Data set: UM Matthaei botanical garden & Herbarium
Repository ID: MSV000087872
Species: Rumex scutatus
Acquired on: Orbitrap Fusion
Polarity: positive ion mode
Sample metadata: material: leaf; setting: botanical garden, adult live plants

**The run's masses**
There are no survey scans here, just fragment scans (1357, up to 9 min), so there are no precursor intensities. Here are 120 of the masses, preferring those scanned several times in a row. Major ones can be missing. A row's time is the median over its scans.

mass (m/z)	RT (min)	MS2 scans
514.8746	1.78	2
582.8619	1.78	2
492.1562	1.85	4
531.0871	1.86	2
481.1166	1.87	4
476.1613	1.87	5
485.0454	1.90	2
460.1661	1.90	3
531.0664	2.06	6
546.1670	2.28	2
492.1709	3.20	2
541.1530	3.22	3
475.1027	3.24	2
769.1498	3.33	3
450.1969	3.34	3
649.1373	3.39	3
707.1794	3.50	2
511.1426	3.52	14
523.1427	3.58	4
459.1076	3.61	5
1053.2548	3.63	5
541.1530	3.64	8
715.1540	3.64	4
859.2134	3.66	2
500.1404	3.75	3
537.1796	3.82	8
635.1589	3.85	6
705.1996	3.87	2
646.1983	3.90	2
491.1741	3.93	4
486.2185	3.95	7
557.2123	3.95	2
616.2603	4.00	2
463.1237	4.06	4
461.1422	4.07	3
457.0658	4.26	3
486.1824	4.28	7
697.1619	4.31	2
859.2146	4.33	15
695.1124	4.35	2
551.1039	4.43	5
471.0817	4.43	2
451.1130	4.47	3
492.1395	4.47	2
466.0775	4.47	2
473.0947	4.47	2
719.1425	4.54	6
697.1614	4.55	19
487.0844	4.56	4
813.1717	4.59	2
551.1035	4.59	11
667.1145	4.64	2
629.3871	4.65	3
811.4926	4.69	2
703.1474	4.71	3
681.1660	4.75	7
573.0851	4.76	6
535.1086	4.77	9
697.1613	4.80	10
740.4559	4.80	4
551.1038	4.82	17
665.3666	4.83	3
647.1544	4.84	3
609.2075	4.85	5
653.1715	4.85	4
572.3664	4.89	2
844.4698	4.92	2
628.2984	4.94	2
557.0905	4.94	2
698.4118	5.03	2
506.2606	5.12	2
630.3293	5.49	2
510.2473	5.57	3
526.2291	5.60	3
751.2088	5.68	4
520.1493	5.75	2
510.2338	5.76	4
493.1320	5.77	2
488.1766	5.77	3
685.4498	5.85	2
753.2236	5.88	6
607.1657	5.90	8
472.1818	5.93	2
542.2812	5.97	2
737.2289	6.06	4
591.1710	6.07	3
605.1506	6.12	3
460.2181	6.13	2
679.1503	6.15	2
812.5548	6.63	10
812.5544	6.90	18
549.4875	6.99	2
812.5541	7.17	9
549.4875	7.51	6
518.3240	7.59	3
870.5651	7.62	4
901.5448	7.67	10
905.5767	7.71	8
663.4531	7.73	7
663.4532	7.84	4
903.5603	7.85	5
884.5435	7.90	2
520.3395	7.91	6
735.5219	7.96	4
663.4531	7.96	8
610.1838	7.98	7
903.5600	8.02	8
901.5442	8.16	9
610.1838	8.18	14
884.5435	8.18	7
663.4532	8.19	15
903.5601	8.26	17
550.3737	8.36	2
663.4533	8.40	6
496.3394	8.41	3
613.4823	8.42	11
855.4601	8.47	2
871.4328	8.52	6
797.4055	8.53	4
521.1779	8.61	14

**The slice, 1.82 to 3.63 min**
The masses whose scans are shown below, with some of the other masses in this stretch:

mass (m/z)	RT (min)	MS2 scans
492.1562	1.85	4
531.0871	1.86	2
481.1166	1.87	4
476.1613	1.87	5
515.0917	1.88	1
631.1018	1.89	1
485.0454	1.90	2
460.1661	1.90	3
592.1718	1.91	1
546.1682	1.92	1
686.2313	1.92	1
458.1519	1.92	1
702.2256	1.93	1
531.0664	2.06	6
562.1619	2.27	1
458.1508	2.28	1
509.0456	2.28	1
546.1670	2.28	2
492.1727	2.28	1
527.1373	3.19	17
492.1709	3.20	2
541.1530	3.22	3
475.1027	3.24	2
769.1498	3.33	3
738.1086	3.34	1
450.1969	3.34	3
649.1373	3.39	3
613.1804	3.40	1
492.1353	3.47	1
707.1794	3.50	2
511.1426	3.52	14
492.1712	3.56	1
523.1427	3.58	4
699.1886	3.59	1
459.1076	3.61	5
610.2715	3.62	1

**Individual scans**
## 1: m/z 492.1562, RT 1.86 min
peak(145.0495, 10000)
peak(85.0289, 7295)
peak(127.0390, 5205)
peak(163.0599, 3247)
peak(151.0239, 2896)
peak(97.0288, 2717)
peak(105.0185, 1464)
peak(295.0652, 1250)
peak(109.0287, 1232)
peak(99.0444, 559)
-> C16H30NO16+; most likely C16H26O16 as [M+NH4]+. No structure assigned.
Assigned peaks: m/z 85.0289 C4H5O2+; m/z 97.0288 C5H5O2+; m/z 99.0444 C5H7O2+; m/z 105.0185 C3H5O4+; m/z 109.0287 C6H5O2+; m/z 127.0390 C6H7O3+; m/z 145.0495 C6H9O4+; m/z 151.0239 C4H7O6+; m/z 163.0599 C6H11O5+; m/z 295.0652 C10H15O10+

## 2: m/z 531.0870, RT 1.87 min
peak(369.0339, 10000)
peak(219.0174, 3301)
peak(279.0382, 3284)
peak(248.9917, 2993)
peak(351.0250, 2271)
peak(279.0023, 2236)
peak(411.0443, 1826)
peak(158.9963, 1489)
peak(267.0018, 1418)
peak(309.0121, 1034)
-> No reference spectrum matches. No formula scored well. Precursor loses C6H10O5 to 369.0339, C6H12O6 to 351.0250.

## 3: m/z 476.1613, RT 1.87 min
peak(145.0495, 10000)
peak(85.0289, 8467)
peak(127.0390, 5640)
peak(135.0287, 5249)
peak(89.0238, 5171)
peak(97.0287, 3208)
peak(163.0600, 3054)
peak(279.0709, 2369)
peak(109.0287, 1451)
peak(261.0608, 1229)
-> C16H30NO15+; most likely C16H26O15 as [M+NH4]+. No structure assigned. Class: Saccharolipids.
Structure candidates for C16H26O15 [M+NH4]+, most likely first: O=C(O)CC(O)C(=O)OCC1OC(O)C(O)C(O)C1OC1OC(CO)C(O)C(O)C1O 11%; O=C(O)CC(O)C(=O)OCC1(OC2OC(CO)C(O)C(O)C2O)OC(CO)C(O)C1O 5%; O=C(O)CC(O)C(=O)OCC1OC(OC2(CO)OC(CO)C(O)C2O)C(O)C(O)C1O (in silico) 4%; none of these 80%
Assigned peaks: m/z 85.0289 C4H5O2+; m/z 89.0238 C3H5O3+; m/z 97.0287 C5H5O2+; m/z 109.0287 C6H5O2+; m/z 127.0390 C6H7O3+; m/z 135.0287 C4H7O5+; m/z 145.0495 C6H9O4+; m/z 163.0600 C6H11O5+; m/z 261.0608 C10H13O8+; m/z 279.0709 C10H15O9+

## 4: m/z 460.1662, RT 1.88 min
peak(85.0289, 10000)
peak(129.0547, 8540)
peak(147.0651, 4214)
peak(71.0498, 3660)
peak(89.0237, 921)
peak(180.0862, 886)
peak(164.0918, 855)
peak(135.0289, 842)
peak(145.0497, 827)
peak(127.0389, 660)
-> C16H30NO14+; most likely C16H26O14 as [M+NH4]+. No structure assigned. Class: Fatty Acyls.
Assigned peaks: m/z 71.0498 C4H7O+; m/z 85.0289 C4H5O2+; m/z 89.0237 C3H5O3+; m/z 127.0389 C6H7O3+; m/z 129.0547 C6H9O3+; m/z 135.0289 C4H7O5+; m/z 145.0497 C6H9O4+; m/z 147.0651 C6H11O4+; m/z 164.0918 C6H14NO4+; m/z 180.0862 C6H14NO5+

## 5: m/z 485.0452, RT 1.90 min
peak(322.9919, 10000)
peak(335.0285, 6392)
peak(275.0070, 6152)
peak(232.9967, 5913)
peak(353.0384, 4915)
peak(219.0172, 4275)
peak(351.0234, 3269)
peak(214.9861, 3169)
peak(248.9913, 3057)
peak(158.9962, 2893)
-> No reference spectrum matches. No formula scored well. Precursor loses C6H10O5 to 322.9919.

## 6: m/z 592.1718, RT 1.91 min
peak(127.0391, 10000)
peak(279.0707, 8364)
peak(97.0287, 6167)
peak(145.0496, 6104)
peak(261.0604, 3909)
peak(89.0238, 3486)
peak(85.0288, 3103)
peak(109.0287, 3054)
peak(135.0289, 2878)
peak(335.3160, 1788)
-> Best ion formula, uncertain: C20H34NO19+.
Structure candidates for C20H30O19 [M+NH4]+, most likely first: O=C(O)CC(O)C(=O)OCC1OC(OC2C(COC(=O)C(O)CC(=O)O)OC(O)C(O)C2O)C(O)C(O)C1O 11%; none of these 89%
Assigned peaks: m/z 85.0288 C4H5O2+; m/z 89.0238 C3H5O3+; m/z 97.0287 C5H5O2+; m/z 109.0287 C6H5O2+; m/z 127.0391 C6H7O3+; m/z 135.0289 C4H7O5+; m/z 145.0496 C6H9O4+; m/z 261.0604 C10H13O8+; m/z 279.0707 C10H15O9+

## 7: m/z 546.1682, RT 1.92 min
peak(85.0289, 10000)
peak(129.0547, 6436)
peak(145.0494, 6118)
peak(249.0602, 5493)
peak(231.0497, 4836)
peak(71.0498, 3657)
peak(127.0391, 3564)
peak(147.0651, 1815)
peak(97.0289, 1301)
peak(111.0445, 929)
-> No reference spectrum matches. No formula scored well. Small ions: 127.0391 C6H7O3+, 111.0445 C6H7O2+, 97.0289 C5H5O2+, 85.0289 C4H5O2+, 71.0498 C4H7O+.

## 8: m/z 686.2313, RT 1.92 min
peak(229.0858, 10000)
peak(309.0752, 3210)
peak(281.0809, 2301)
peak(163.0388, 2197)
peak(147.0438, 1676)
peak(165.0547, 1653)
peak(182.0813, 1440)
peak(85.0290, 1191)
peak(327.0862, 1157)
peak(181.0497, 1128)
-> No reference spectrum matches. Formula candidates: C30H40NO17+ 0.41. Small ions: 85.0290 C4H5O2+.

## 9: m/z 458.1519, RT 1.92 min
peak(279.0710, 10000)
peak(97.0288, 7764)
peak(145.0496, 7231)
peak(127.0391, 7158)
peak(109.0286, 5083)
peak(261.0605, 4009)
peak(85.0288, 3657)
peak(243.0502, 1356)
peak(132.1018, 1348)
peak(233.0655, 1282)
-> Best ion formula, uncertain: C16H28NO14+.
Assigned peaks: m/z 85.0288 C4H5O2+; m/z 97.0288 C5H5O2+; m/z 109.0286 C6H5O2+; m/z 127.0391 C6H7O3+; m/z 145.0496 C6H9O4+; m/z 233.0655 C9H13O7+; m/z 243.0502 C10H11O7+; m/z 261.0605 C10H13O8+; m/z 279.0710 C10H15O9+

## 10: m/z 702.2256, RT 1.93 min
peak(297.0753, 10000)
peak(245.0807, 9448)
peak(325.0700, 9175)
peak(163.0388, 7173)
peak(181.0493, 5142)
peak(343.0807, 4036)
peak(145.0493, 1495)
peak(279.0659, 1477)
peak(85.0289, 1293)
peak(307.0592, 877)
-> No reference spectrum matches. Formula candidates: C30H40NO18+ 0.73. If right, neutral C30H36O18, [M+NH4]+. If C30H40NO18+: assigned ions: 343.0807 C18H15O7+, 325.0700 C18H13O6+, 307.0592 C18H11O5+, 297.0753 C17H13O5+, 279.0659 C17H11O4+, 245.0807 C14H13O4+, 181.0493 C9H9O4+, 163.0388 C9H7O3+, 145.0493 C6H9O4+, 85.0289 C4H5O2+.

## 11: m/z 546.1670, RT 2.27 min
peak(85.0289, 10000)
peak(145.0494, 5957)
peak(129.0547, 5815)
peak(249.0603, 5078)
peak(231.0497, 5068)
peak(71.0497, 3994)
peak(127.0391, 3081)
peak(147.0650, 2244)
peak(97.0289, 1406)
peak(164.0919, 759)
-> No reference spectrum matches. Formula candidates: C19H32NO17+ 0.90. If C19H32NO17+: fragments: 249.0603 C9H13O8+, 231.0497 C9H11O7+, 164.0919 C6H14NO4+, 147.0650 C6H11O4+, 145.0494 C6H9O4+, 129.0547 C6H9O3+, 127.0391 C6H7O3+, 97.0289 C5H5O2+, 85.0289 C4H5O2+, 71.0497 C4H7O+.

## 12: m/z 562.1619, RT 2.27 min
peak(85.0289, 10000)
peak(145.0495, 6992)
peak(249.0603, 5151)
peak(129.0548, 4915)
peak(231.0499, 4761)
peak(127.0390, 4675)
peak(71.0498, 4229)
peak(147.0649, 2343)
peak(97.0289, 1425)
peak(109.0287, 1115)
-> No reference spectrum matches. Formula candidates: C19H32NO18+ 0.88. If C19H32NO18+: assigned product ions: 249.0603 C9H13O8+, 231.0499 C9H11O7+, 147.0649 C6H11O4+, 145.0495 C6H9O4+, 129.0548 C6H9O3+, 127.0390 C6H7O3+, 109.0287 C6H5O2+, 97.0289 C5H5O2+, 85.0289 C4H5O2+, 71.0498 C4H7O+.

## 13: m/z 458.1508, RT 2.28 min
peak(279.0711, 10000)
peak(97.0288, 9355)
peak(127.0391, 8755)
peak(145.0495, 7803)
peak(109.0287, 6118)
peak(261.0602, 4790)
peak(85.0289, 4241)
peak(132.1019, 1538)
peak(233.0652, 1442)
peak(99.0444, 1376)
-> Best ion formula, uncertain: C16H28NO14+.
Assigned peaks: m/z 85.0289 C4H5O2+; m/z 97.0288 C5H5O2+; m/z 99.0444 C5H7O2+; m/z 109.0287 C6H5O2+; m/z 127.0391 C6H7O3+; m/z 145.0495 C6H9O4+; m/z 233.0652 C9H13O7+; m/z 261.0602 C10H13O8+; m/z 279.0711 C10H15O9+

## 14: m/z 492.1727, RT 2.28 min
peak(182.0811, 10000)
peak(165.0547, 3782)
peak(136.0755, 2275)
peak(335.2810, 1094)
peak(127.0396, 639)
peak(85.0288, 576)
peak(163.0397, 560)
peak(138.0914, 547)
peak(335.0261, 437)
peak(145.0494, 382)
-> Best ion formula, uncertain: C20H30NO13+. A better scan would help confirm this.
Assigned peaks: m/z 85.0288 C4H5O2+; m/z 127.0396 C6H7O3+; m/z 163.0397 C9H7O3+; m/z 165.0547 C9H9O3+; m/z 182.0811 C9H12NO3+; m/z 335.0261 C11H11O12+

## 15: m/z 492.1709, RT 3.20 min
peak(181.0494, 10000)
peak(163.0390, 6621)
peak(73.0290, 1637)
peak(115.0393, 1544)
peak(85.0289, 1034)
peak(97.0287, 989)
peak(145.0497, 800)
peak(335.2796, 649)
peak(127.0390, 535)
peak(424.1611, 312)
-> C20H30NO13+; most likely C20H26O13 as [M+NH4]+. No structure assigned. Class: Organooxygen compounds.
Structure candidates for C20H26O13 [M+NH4]+, most likely first: COC(=O)c1ccccc1C(=O)OC1OC(COC2OCC(O)C(O)C2O)C(O)C(O)C1O (in silico) 14%; none of these 86%
Assigned peaks: m/z 73.0290 C3H5O2+; m/z 85.0289 C4H5O2+; m/z 97.0287 C5H5O2+; m/z 115.0393 C5H7O3+; m/z 127.0390 C6H7O3+; m/z 145.0497 C6H9O4+; m/z 163.0390 C9H7O3+; m/z 181.0494 C9H9O4+

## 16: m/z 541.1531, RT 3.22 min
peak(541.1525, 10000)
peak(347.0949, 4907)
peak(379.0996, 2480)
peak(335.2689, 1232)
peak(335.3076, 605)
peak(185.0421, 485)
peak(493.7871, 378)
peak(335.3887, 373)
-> C22H30NaO14+; most likely C22H30O14 as [M+Na]+. No structure assigned.
Structure candidates for C22H30O14 [M+Na]+, most likely first: 6'-O-beta-D-Glucosylgentiopicroside, C=CC1C2=CCOC(=O)C2=COC1OC1OC(COC2OC(CO)C(O)C(O)C2O)C(O)C(O)C1O 6%; COc1cc(C=CC(=O)O)ccc1OC1OC(CO)C(OC2OC(CO)C(O)C(O)C2O)C(O)C1O 4%; COc1cc(C=CC(=O)O)ccc1OC1OC(COC2OC(CO)C(O)C(O)C2O)C(O)C(O)C1O (in silico) 3%; none of these 87%
Assigned peaks: m/z 185.0421 C6H10NaO5+; m/z 347.0949 C12H20NaO10+; m/z 379.0996 C16H20NaO9+; m/z 541.1525 C22H30NaO14+ (precursor)

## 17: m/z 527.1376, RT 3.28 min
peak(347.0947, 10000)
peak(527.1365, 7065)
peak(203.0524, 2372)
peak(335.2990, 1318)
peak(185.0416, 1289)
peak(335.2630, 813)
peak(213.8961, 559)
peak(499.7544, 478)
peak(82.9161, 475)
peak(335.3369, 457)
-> Composition C21H28NaO14+; not identified further.
Structure candidates for C21H28O14 [M+Na]+, most likely first: O=C(C=Cc1ccc(O)c(O)c1)OCC1OC(OC2C(O)OC(CO)C(O)C2O)C(O)C(O)C1O 9%; O=C(C=Cc1ccc(O)c(O)c1)OC1OC(COC2OC(CO)C(O)C(O)C2O)C(O)C(O)C1O 5%; none of these 86%
Assigned peaks: m/z 185.0416 C6H10NaO5+; m/z 203.0524 C6H12NaO6+; m/z 347.0947 C12H20NaO10+; m/z 527.1365 C21H28NaO14+ (precursor)

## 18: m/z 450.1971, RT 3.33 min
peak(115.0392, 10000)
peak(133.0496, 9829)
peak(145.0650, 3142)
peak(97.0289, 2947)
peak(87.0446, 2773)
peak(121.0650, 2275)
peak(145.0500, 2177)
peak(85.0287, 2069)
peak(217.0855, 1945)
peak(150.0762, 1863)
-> osmanthuside H, OCC1(O)COC(OCC2OC(OCCc3ccc(O)cc3)C(O)C(O)C2O)C1O or a close isomer (C19H28O11, [M+NH4]+). Class: Phenols.
Assigned peaks: m/z 85.0287 C4H5O2+; m/z 87.0446 C4H7O2+; m/z 97.0289 C5H5O2+; m/z 115.0392 C5H7O3+; m/z 121.0650 C8H9O+; m/z 133.0496 C5H9O4+; m/z 145.0500 C6H9O4+; m/z 145.0650 C10H9O+; m/z 150.0762 C5H12NO4+; m/z 217.0855 C13H13O3+

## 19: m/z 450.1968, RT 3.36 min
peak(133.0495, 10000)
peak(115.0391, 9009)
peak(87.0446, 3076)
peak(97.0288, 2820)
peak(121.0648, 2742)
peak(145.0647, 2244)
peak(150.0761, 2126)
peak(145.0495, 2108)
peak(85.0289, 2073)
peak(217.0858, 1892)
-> Composition C19H32NO11+; not identified further. Class: Phenols.
Assigned peaks: m/z 85.0289 C4H5O2+; m/z 87.0446 C4H7O2+; m/z 97.0288 C5H5O2+; m/z 115.0391 C5H7O3+; m/z 121.0648 C8H9O+; m/z 133.0495 C5H9O4+; m/z 145.0495 C6H9O4+; m/z 145.0647 C10H9O+; m/z 150.0761 C5H12NO4+; m/z 217.0858 C13H13O3+

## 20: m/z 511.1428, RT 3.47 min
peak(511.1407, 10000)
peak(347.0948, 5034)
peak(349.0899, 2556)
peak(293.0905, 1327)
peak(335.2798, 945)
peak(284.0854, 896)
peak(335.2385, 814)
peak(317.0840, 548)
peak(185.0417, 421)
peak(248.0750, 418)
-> Composition C21H28NaO13+; not identified further.
Assigned peaks: m/z 185.0417 C6H10NaO5+; m/z 317.0840 C11H18NaO9+; m/z 347.0948 C12H20NaO10+; m/z 349.0899 C15H18NaO8+; m/z 511.1407 C21H28NaO13+ (precursor)

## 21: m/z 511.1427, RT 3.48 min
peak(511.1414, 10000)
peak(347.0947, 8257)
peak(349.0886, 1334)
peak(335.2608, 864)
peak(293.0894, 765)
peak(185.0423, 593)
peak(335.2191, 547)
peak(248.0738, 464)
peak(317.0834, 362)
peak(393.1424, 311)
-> C21H28NaO13+; most likely C21H28O13 as [M+Na]+. No structure assigned.
Assigned peaks: m/z 185.0423 C6H10NaO5+; m/z 317.0834 C11H18NaO9+; m/z 347.0947 C12H20NaO10+; m/z 349.0886 C15H18NaO8+; m/z 511.1414 C21H28NaO13+ (precursor)

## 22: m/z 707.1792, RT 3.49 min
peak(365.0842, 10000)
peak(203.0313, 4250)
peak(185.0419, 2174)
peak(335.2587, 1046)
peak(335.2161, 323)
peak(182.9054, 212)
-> Composition C30H36NaO18+; not identified further. Class: Tannins.
Assigned peaks: m/z 185.0419 C6H10NaO5+; m/z 203.0313 C9H8NaO4+; m/z 365.0842 C15H18NaO9+

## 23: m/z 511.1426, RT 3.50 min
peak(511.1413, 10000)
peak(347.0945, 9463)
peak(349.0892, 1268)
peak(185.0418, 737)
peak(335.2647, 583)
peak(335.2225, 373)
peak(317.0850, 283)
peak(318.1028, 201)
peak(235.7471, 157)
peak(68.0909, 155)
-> C21H28NaO13+; most likely C21H28O13 as [M+Na]+. No structure assigned.
Assigned peaks: m/z 185.0418 C6H10NaO5+; m/z 347.0945 C12H20NaO10+; m/z 349.0892 C15H18NaO8+; m/z 511.1413 C21H28NaO13+ (precursor)

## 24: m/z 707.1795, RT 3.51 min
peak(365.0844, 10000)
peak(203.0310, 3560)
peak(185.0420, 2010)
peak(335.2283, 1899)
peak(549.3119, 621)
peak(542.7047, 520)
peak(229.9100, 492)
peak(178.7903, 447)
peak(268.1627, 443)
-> Composition C30H36NaO18+; not identified further. Class: Tannins.
Assigned peaks: m/z 185.0420 C6H10NaO5+; m/z 203.0310 C9H8NaO4+; m/z 365.0844 C15H18NaO9+

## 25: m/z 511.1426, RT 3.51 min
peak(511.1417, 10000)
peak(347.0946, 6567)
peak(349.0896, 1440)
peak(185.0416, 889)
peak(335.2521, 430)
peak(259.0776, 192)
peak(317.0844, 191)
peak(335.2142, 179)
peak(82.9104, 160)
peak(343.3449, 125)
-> C21H28NaO13+; most likely C21H28O13 as [M+Na]+. No structure assigned.
Assigned peaks: m/z 185.0416 C6H10NaO5+; m/z 347.0946 C12H20NaO10+; m/z 349.0896 C15H18NaO8+; m/z 511.1417 C21H28NaO13+ (precursor)

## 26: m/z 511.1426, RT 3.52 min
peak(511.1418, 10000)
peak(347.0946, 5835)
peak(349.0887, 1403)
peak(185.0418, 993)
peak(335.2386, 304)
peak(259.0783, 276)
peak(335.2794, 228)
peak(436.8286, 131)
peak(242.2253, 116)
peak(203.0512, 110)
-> C21H28NaO13+; most likely C21H28O13 as [M+Na]+. No structure assigned.
Assigned peaks: m/z 185.0418 C6H10NaO5+; m/z 259.0783 C9H16NaO7+; m/z 347.0946 C12H20NaO10+; m/z 349.0887 C15H18NaO8+; m/z 511.1418 C21H28NaO13+ (precursor)

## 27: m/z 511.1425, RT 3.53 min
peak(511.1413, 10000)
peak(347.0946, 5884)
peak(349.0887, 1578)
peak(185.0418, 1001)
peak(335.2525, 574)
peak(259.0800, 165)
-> C21H28NaO13+; most likely C21H28O13 as [M+Na]+. No structure assigned.
Assigned peaks: m/z 185.0418 C6H10NaO5+; m/z 347.0946 C12H20NaO10+; m/z 349.0887 C15H18NaO8+; m/z 511.1413 C21H28NaO13+ (precursor)

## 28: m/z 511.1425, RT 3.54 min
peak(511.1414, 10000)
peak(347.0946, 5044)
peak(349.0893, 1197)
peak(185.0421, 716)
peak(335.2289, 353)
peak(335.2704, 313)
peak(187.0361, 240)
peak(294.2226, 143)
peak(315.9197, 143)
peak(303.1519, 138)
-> C21H28NaO13+; most likely C21H28O13 as [M+Na]+. No structure assigned.
Assigned peaks: m/z 185.0421 C6H10NaO5+; m/z 187.0361 C9H8NaO3+; m/z 347.0946 C12H20NaO10+; m/z 349.0893 C15H18NaO8+; m/z 511.1414 C21H28NaO13+ (precursor)

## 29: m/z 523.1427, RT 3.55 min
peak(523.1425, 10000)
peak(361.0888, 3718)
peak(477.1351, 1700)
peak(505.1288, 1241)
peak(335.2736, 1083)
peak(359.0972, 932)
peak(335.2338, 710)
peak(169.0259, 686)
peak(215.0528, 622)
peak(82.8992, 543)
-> Composition C22H28NaO13+; not identified further.
Assigned peaks: m/z 169.0259 C9H6NaO2+; m/z 215.0528 C7H12NaO6+; m/z 359.0972 C15H19O10+; m/z 361.0888 C16H18NaO8+; m/z 477.1351 C21H26NaO11+ loss of CH2O2; m/z 523.1425 C22H28NaO13+ (precursor)

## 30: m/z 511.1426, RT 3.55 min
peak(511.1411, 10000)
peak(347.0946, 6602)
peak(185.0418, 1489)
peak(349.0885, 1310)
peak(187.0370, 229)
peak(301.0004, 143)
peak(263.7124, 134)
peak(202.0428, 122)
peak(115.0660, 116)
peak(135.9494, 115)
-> C21H28NaO13+; most likely C21H28O13 as [M+Na]+. No structure assigned.
Assigned peaks: m/z 185.0418 C6H10NaO5+; m/z 347.0946 C12H20NaO10+; m/z 349.0885 C15H18NaO8+; m/z 511.1411 C21H28NaO13+ (precursor)

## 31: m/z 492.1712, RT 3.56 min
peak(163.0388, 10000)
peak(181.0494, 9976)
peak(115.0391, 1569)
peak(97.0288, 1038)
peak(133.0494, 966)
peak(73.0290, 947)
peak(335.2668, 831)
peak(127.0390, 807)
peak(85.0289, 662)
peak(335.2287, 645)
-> C20H30NO13+; most likely C20H26O13 as [M+NH4]+. No structure assigned. Class: Organooxygen compounds.
Structure candidates for C20H26O13 [M+NH4]+, most likely first: COC(=O)c1ccccc1C(=O)OC1OC(COC2OCC(O)C(O)C2O)C(O)C(O)C1O (in silico) 14%; none of these 86%
Assigned peaks: m/z 73.0290 C3H5O2+; m/z 85.0289 C4H5O2+; m/z 97.0288 C5H5O2+; m/z 115.0391 C5H7O3+; m/z 127.0390 C6H7O3+; m/z 133.0494 C5H9O4+; m/z 163.0388 C9H7O3+; m/z 181.0494 C9H9O4+

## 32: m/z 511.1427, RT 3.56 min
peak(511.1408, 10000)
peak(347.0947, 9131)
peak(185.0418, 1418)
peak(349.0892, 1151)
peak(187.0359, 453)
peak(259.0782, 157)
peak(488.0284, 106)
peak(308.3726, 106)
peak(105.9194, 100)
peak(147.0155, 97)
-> C21H28NaO13+; most likely C21H28O13 as [M+Na]+. No structure assigned.
Assigned peaks: m/z 185.0418 C6H10NaO5+; m/z 187.0359 C9H8NaO3+; m/z 347.0947 C12H20NaO10+; m/z 349.0892 C15H18NaO8+; m/z 511.1408 C21H28NaO13+ (precursor)

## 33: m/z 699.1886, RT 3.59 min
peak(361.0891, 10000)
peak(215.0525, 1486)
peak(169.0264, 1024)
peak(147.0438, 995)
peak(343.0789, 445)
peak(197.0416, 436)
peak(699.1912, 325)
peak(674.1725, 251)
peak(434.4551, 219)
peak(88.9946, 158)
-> Composition C32H36NaO16+; not identified further.
Assigned peaks: m/z 147.0438 C9H7O2+; m/z 169.0264 C9H6NaO2+; m/z 197.0416 C7H10NaO5+; m/z 215.0525 C7H12NaO6+; m/z 343.0789 C16H16NaO7+; m/z 361.0891 C16H18NaO8+; m/z 699.1912 C32H36NaO16+ (precursor)

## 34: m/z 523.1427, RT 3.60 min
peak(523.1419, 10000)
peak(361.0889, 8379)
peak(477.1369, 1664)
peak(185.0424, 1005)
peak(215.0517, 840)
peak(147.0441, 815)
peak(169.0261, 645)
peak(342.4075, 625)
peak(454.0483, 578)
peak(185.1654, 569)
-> Composition C22H28NaO13+; not identified further.
Structure candidates for C22H28O13 [M+Na]+, most likely first: OCC1OC(Oc2cc(O)c(OC3OC(CO)C(O)C(O)C3O)c3ccccc23)C(O)C(O)C1O 16%; OCC1OC(Oc2ccc(OC3OC(CO)C(O)C(O)C3O)c3c(O)cccc23)C(O)C(O)C1O 4%; OCC1OC(Oc2ccc(O)c3c(OC4OC(CO)C(O)C(O)C4O)cccc23)C(O)C(O)C1O 4%; none of these 76%
Assigned peaks: m/z 147.0441 C9H7O2+; m/z 169.0261 C9H6NaO2+; m/z 185.0424 C6H10NaO5+; m/z 215.0517 C7H12NaO6+; m/z 361.0889 C16H18NaO8+; m/z 477.1369 C21H26NaO11+ loss of CH2O2; m/z 523.1419 C22H28NaO13+ (precursor)

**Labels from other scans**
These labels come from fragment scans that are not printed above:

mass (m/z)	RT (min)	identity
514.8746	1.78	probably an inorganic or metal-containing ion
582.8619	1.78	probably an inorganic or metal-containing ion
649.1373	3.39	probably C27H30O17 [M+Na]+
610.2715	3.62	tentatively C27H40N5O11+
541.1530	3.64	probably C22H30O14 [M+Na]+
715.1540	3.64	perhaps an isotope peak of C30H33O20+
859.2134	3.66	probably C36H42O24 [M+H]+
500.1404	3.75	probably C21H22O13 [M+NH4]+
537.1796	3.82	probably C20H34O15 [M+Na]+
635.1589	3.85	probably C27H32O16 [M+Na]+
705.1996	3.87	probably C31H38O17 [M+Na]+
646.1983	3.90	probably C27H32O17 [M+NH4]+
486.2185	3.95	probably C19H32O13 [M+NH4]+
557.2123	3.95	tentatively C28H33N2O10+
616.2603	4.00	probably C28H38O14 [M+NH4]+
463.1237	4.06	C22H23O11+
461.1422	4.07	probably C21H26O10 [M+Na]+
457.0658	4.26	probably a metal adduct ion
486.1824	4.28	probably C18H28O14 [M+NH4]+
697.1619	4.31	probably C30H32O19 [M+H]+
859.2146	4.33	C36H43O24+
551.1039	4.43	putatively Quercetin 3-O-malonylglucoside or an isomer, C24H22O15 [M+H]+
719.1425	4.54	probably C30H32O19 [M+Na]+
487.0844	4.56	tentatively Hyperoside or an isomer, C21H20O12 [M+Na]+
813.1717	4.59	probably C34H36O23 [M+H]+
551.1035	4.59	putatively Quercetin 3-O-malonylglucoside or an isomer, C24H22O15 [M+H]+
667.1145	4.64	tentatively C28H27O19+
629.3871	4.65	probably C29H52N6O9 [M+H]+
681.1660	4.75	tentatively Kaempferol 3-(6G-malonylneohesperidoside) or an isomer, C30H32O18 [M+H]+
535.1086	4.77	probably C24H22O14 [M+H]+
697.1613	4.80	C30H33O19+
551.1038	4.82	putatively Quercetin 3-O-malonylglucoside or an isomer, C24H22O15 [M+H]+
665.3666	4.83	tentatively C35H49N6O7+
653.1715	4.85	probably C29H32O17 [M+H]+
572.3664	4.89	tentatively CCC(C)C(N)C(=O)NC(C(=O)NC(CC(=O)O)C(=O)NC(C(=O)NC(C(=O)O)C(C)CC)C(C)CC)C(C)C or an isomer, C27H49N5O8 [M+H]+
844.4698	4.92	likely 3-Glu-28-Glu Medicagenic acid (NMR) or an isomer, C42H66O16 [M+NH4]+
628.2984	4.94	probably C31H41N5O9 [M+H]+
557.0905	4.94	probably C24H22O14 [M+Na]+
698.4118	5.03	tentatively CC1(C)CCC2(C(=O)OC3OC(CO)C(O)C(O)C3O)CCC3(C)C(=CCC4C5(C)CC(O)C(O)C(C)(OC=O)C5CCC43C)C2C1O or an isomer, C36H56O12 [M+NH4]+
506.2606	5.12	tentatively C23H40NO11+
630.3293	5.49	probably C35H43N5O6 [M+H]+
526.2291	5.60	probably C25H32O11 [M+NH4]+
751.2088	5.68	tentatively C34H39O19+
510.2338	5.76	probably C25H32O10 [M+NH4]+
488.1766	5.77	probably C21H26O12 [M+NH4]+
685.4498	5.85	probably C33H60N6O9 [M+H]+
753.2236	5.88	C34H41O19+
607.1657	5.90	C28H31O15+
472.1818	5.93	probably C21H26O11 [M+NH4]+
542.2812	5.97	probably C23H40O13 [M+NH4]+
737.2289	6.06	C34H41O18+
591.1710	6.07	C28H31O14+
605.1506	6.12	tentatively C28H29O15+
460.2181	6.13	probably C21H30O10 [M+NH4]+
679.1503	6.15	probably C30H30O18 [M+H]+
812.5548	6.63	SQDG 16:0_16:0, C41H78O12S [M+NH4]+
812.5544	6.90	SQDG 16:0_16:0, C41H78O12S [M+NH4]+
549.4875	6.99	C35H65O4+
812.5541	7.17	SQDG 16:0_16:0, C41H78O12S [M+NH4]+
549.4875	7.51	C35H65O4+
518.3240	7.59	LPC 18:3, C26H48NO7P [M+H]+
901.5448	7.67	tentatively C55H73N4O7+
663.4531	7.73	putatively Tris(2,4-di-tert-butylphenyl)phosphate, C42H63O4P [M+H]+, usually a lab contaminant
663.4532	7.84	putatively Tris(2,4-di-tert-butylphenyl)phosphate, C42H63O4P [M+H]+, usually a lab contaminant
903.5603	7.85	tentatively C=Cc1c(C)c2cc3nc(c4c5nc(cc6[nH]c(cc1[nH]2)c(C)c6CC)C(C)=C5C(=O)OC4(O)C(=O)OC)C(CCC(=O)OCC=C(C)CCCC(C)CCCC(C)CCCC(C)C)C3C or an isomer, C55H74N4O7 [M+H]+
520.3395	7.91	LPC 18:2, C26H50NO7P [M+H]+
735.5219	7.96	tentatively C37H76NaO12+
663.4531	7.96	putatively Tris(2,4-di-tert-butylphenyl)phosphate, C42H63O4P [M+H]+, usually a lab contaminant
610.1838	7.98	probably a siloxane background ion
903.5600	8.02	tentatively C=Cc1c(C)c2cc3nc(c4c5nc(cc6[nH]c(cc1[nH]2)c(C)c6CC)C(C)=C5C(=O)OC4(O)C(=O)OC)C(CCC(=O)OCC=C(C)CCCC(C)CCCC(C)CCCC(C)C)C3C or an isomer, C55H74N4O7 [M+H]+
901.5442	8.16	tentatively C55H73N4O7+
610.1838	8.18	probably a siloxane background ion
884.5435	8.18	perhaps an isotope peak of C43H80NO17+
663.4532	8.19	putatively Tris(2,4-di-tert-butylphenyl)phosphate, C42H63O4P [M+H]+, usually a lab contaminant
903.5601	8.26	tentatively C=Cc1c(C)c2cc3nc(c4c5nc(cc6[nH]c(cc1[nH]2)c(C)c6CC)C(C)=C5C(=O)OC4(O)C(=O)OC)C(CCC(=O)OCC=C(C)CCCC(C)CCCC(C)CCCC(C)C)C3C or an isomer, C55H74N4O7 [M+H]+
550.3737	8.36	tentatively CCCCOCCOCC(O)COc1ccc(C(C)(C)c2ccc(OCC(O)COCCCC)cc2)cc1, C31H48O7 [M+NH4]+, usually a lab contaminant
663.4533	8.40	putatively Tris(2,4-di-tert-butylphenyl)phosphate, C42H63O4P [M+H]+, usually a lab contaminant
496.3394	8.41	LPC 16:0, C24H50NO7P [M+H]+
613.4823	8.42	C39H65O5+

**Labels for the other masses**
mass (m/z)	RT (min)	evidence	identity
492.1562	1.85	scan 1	probably C16H26O16 [M+NH4]+
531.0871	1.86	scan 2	unassigned
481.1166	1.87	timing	probably [M+Na]+ of the molecule that gives 476.1613 (C16H26O15)
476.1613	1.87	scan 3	probably C16H26O15 [M+NH4]+
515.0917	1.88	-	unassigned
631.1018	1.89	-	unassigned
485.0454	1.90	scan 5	unassigned
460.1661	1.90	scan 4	probably C16H26O14 [M+NH4]+
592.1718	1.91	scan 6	tentatively C20H34NO19+
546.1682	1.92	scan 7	unassigned
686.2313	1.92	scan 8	unassigned
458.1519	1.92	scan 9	tentatively C16H28NO14+
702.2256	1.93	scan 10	unassigned
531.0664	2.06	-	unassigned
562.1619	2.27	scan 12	unassigned
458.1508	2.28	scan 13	tentatively C16H28NO14+
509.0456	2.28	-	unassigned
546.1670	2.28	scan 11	unassigned
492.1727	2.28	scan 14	tentatively C20H30NO13+
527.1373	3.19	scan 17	C21H28NaO14+
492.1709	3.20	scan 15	probably C20H26O13 [M+NH4]+
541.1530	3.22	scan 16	probably C22H30O14 [M+Na]+
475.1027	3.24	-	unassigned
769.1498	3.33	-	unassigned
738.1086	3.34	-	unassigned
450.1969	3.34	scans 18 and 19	osmanthuside H or an isomer, C19H28O11 [M+NH4]+
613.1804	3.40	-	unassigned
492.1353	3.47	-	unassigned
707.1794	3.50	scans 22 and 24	C30H36NaO18+
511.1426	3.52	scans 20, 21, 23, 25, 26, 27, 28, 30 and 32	probably C21H28O13 [M+Na]+
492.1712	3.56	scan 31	probably C20H26O13 [M+NH4]+
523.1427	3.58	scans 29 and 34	C22H28NaO13+
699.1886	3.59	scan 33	C32H36NaO16+
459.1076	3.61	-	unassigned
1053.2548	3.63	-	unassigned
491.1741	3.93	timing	probably [M+Na]+ of the molecule that gives 486.2185 (C19H32O13)
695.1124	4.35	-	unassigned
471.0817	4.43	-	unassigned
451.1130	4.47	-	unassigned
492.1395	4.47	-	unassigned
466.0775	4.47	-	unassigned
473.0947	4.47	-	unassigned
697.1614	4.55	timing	probably [M+H]+ of the molecule that gives 719.1425 (C30H32O19)
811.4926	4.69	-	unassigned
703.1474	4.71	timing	probably [M+Na]+ of the molecule that gives 681.1660 (tentatively Kaempferol 3-(6G-malonylneohesperidoside) or an isomer)
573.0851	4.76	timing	probably [M+Na]+ of the molecule that gives 551.1038 (putatively Quercetin 3-O-malonylglucoside or an isomer)
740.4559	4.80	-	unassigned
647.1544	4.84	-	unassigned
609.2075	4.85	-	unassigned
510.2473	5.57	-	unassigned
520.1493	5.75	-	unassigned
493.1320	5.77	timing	probably [M+Na]+ of the molecule that gives 488.1766 (C21H26O12)
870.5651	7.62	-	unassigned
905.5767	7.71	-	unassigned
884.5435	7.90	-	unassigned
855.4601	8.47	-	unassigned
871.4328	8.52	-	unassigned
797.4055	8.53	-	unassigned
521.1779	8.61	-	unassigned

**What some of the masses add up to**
- At 1.87 min, 2 masses probably come from one molecule, C16H26O15: 476.1613 [M+NH4]+ and 481.1166 [M+Na]+.
- At 3.95 min, 2 masses probably come from one molecule, C19H32O13: 486.2185 [M+NH4]+ and 491.1741 [M+Na]+.
- At 4.54 min, 2 masses probably come from one molecule, C30H32O19: 719.1425 [M+Na]+ and 697.1614 [M+H]+.
- At 4.75 min, 2 masses probably come from one molecule, tentatively Kaempferol 3-(6G-malonylneohesperidoside) or an isomer (C30H32O18): 681.1660 [M+H]+ and 703.1474 [M+Na]+.
- At 4.82 min, 2 masses probably come from one molecule, putatively Quercetin 3-O-malonylglucoside or an isomer (C24H22O15): 551.1038 [M+H]+ and 573.0851 [M+Na]+.
- At 5.77 min, 2 masses probably come from one molecule, C21H26O12: 488.1766 [M+NH4]+ and 493.1320 [M+Na]+.